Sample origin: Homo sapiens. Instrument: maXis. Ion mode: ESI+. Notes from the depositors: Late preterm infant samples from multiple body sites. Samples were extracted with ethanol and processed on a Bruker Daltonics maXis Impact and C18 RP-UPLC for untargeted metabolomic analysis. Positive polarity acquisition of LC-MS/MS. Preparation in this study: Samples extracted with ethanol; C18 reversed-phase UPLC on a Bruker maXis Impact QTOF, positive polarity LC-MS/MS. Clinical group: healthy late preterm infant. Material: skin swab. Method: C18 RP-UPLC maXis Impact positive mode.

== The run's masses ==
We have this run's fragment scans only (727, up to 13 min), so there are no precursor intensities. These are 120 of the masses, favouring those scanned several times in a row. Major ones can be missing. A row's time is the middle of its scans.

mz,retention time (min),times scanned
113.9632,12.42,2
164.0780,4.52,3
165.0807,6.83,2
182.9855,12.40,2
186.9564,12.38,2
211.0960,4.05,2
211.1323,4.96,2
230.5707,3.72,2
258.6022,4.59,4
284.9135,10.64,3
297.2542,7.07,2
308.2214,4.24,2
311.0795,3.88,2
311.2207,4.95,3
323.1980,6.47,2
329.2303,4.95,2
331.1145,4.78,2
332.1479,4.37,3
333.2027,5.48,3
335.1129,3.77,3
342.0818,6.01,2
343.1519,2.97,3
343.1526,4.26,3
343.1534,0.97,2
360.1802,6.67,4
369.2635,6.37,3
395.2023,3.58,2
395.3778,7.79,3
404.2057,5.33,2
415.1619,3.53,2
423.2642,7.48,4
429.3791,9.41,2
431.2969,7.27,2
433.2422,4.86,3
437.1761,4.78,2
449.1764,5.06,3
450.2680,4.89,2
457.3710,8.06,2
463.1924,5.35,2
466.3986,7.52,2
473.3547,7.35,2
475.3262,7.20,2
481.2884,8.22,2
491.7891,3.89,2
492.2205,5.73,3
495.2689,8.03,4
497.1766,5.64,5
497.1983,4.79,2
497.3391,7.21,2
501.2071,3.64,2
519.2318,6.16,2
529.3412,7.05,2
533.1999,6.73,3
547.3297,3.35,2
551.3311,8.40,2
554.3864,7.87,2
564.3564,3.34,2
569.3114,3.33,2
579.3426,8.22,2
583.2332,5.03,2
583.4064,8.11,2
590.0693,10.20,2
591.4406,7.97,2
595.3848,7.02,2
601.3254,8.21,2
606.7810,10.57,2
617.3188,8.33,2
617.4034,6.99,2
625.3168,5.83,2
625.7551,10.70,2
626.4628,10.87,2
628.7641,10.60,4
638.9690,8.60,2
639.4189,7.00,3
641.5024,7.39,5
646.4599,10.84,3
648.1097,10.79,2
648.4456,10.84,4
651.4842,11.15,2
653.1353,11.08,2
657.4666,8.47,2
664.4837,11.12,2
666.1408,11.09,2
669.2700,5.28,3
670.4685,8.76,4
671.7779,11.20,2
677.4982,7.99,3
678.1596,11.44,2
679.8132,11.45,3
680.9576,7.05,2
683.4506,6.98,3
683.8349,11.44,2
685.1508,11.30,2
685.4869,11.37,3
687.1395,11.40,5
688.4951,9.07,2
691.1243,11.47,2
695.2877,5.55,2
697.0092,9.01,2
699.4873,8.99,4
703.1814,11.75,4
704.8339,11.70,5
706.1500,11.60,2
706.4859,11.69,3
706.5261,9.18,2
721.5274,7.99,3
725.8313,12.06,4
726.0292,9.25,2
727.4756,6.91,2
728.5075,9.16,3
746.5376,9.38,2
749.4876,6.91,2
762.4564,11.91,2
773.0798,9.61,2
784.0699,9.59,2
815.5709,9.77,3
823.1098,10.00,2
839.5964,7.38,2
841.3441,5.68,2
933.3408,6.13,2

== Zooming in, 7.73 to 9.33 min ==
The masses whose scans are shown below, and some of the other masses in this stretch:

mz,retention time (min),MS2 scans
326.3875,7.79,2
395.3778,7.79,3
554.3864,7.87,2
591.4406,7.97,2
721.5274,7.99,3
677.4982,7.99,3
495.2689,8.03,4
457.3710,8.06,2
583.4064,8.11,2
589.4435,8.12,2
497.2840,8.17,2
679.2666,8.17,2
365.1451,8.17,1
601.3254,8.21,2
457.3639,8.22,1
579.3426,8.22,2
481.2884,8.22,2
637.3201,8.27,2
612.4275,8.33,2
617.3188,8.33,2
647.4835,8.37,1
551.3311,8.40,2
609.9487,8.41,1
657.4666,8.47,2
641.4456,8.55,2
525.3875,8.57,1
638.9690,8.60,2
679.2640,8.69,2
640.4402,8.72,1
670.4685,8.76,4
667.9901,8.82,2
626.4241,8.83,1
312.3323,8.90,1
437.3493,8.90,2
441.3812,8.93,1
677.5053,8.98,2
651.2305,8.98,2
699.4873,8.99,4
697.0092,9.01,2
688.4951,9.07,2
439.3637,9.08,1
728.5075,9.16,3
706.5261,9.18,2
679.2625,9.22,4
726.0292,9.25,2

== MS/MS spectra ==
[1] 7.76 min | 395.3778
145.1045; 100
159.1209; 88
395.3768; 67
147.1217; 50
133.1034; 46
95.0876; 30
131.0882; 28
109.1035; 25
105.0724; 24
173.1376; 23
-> Low-mass fragments fit 95.0876 C7H11+.

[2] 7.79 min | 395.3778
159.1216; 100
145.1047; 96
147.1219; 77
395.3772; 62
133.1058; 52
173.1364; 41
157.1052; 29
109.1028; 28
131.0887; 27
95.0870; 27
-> Low-mass fragments fit 109.1028 C8H13+, 95.0870 C7H11+.

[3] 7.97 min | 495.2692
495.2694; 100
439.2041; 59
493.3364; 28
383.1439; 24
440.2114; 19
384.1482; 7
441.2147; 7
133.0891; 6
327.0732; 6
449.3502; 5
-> Tentatively tris(4-tert-butylphenyl) phosphate, CC(C)(C)c1ccc(OP(=O)(Oc2ccc(C(C)(C)C)cc2)Oc2ccc(C(C)(C)C)cc2)cc1 (C30H39O4P, [M+H]+).
Peak assignments:
383.1439 = C22H24O4P+
439.2041 = C26H32O4P+ (C4H8 lost)
495.2694 = C30H40O4P+ (precursor)
Possible structures for C30H39O4P [M+H]+ (probability):
0.63 tris(4-tert-butylphenyl) phosphate, CC(C)(C)c1ccc(OP(=O)(Oc2ccc(C(C)(C)C)cc2)Oc2ccc(C(C)(C)C)cc2)cc1
0.04 Tris(tert-butylphenyl) phosphate, CC(C)(C)c1ccccc1OP(=O)(Oc1ccccc1C(C)(C)C)Oc1ccccc1C(C)(C)C
0.03 tris(3-tert-butylphenyl) phosphate, CC(C)(C)c1cccc(OP(=O)(Oc2cccc(C(C)(C)C)c2)Oc2cccc(C(C)(C)C)c2)c1
0.30 not listed

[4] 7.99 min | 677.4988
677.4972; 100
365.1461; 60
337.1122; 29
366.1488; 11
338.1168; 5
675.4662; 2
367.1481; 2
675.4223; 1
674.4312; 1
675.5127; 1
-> Tentative composition C38H70NaO8+. This ion alone may not settle the call.

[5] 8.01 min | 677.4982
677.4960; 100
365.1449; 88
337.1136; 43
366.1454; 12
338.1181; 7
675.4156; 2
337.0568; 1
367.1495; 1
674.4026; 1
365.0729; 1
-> Tentative composition C38H70NaO8+. This ion alone may not settle the call. Some main peaks are unassigned, so the spectrum may be mixed.

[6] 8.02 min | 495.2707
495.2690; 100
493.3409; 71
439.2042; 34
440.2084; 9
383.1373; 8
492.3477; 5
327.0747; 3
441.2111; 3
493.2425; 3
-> Tentative composition C30H40O4P+. This scan alone may not settle the call.

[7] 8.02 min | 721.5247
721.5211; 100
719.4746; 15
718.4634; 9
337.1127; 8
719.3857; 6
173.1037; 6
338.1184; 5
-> Tentative composition C40H74NaO9+. This ion alone may not settle the call.

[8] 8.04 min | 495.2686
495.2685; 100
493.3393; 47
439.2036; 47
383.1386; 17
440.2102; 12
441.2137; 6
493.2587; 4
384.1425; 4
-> Likely formula C30H39O4P ([M+H]+, ion C30H40O4P+). This scan alone may not settle the call.
Peak assignments:
383.1386 = C22H24O4P+
439.2036 = C26H32O4P+ (C4H8 lost)
495.2685 = C30H40O4P+ (precursor)
Possible structures for C30H39O4P [M+H]+ (probability):
0.33 tris(4-tert-butylphenyl) phosphate, CC(C)(C)c1ccc(OP(=O)(Oc2ccc(C(C)(C)C)cc2)Oc2ccc(C(C)(C)C)cc2)cc1
0.10 tris[4-(2-methylpropyl)phenyl] phosphate, CC(C)Cc1ccc(OP(=O)(Oc2ccc(CC(C)C)cc2)Oc2ccc(CC(C)C)cc2)cc1
0.57 not listed

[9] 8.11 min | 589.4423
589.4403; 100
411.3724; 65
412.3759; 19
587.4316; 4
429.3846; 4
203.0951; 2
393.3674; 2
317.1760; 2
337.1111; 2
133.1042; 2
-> C33H55F2N6O+ fits the precursor's mass; [M+H]+ of C33H54F2N6O. Structure not assigned.
Peak assignments:
429.3846 = C28H49N2O+
589.4403 = C33H55F2N6O+ (precursor)

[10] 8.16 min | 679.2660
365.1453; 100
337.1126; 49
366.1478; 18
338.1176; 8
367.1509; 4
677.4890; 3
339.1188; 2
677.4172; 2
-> Candidate ion formulas, none certain: C33H43O15+ 0.11.

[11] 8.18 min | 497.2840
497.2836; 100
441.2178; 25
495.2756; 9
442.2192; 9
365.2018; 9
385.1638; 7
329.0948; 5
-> Tentatively bis(2,4-ditert-butylphenyl) hydrogen phosphate, CC(C)(C)c1ccc(OP(=O)(O)Oc2ccc(C(C)(C)C)cc2C(C)(C)C)c(C(C)(C)C)c1 (C28H43O4P, [M+Na]+). This ion alone may not settle the call.
Peak assignments:
329.0948 = C16H19NaO4P+
441.2178 = C24H35NaO4P+ (C4H8 lost)
497.2836 = C28H43NaO4P+ (precursor)

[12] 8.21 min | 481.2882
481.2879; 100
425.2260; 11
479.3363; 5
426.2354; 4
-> Tentative composition C32H37N2O2+. This scan alone may not settle the call.
Peak assignments:
425.2260 = C28H29N2O2+ (C4H8 lost)
481.2879 = C32H37N2O2+ (precursor)
Possible structures for C32H36N2O2 [M+H]+ (probability):
0.06 4-[4-(4-butoxyanilino)phenyl]-N-(4-butoxyphenyl)aniline, CCCCOc1ccc(Nc2ccc(-c3ccc(Nc4ccc(OCCCC)cc4)cc3)cc2)cc1
0.05 CCCCn1c2cc3c(=O)c4c(C)cc(C)cc4n(CCCC)c3cc2c(=O)c2c(C)cc(C)cc21
0.03 2,5,9-tributyl-12H-quinolino[2,3-b]acridine-7,14-dione, CCCCc1ccc2[nH]c3cc4c(=O)c5cc(CCCC)ccc5n(CCCC)c4cc3c(=O)c2c1
0.86 not listed

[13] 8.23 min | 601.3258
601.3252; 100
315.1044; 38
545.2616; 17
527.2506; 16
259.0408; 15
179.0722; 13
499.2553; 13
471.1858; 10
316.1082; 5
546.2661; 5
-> Candidate ion formulas, none certain: C30H49O12+ 0.19. Losses from the precursor: C4H8 to 545.2616.

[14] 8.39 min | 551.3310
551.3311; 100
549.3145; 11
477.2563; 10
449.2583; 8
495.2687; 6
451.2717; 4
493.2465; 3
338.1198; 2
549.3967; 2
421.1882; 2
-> Tentative composition C33H44FN2O4+. This scan alone may not settle the call.
Peak assignments:
338.1198 = C20H17FNO3+
421.1882 = C25H26FN2O3+
477.2563 = C29H34FN2O3+ (C4H10O lost)
493.2465 = C29H34FN2O4+ (C4H10 lost)
495.2687 = C29H36FN2O4+ (C4H8 lost)
551.3311 = C33H44FN2O4+ (precursor)
Possible structures for C33H43FN2O4 [M+H]+ (probability):
0.27 Cc1nc2c(cc(C3CCC(C)(C)CC3)n2C)c(-c2cc(F)c3c(c2C)CCCO3)c1C(OC(C)(C)C)C(=O)O
0.73 not listed

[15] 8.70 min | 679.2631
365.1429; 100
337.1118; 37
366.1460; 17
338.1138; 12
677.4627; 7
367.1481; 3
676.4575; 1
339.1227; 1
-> Candidate ion formulas, none certain: C33H43O15+ 0.25.

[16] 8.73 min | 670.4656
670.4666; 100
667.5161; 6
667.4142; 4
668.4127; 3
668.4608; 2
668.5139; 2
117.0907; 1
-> Tentative composition C38H65NNaO7+. This ion alone may not settle the call.

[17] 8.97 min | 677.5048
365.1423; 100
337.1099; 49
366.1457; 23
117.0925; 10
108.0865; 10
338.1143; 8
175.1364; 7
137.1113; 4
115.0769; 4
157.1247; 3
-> Tentative composition C37H70N2NaO7+. This scan alone may not settle the call.

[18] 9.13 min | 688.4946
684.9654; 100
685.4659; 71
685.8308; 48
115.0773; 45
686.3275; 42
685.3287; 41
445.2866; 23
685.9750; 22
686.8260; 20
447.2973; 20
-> Low-mass fragments fit 115.0773 C6H11O2+.

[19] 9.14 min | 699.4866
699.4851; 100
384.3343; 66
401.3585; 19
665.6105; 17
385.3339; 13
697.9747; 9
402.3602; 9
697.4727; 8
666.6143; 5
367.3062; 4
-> Tentative composition C38H69NO8P+. What was isolated is the M+1 isotope of that ion.

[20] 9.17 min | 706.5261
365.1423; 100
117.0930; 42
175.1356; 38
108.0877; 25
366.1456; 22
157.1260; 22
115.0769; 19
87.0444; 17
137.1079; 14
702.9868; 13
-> Tentative composition C41H73NO6P+. This ion alone may not settle the call.

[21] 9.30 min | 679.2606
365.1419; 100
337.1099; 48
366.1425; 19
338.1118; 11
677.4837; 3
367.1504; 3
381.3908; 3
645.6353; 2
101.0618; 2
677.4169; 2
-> Candidate ion formulas, none certain: C33H43O15+ 0.32.

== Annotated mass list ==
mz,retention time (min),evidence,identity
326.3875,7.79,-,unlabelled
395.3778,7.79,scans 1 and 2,unlabelled
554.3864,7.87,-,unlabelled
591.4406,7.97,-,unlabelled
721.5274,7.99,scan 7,tentatively C40H74NaO9+
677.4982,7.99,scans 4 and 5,tentatively C38H70NaO8+
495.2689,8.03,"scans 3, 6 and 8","tentatively tris(4-tert-butylphenyl) phosphate, C30H39O4P [M+H]+, usually a lab contaminant"
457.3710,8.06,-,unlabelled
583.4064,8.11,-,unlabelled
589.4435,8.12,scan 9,probably C33H54F2N6O [M+H]+
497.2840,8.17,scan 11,"tentatively bis(2,4-ditert-butylphenyl) hydrogen phosphate, C28H43O4P [M+Na]+, usually a lab contaminant"
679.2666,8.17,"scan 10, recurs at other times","unlabelled (perhaps background, or a peak's tail)"
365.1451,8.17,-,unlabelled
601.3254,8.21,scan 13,unlabelled
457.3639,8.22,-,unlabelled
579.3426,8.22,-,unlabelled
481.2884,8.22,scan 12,tentatively C32H37N2O2+
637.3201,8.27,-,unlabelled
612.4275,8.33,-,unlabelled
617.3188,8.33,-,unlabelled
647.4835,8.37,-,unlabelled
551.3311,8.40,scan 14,tentatively C33H44FN2O4+
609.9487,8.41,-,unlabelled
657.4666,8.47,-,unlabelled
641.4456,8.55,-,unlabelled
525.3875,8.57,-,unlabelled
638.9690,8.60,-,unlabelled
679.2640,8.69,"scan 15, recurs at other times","unlabelled (perhaps background, or a peak's tail)"
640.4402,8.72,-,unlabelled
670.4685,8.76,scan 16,tentatively C38H65NNaO7+
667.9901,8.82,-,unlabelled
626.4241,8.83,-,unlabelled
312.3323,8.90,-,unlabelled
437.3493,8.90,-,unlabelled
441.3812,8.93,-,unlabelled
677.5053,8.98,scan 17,tentatively C37H70N2NaO7+
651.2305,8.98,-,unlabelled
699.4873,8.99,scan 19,perhaps an isotope peak of C38H69NO8P+
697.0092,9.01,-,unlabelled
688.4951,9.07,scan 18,unlabelled
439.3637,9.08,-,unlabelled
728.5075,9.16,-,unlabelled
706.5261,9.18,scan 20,tentatively C41H73NO6P+
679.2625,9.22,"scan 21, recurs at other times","unlabelled (perhaps background, or a peak's tail)"
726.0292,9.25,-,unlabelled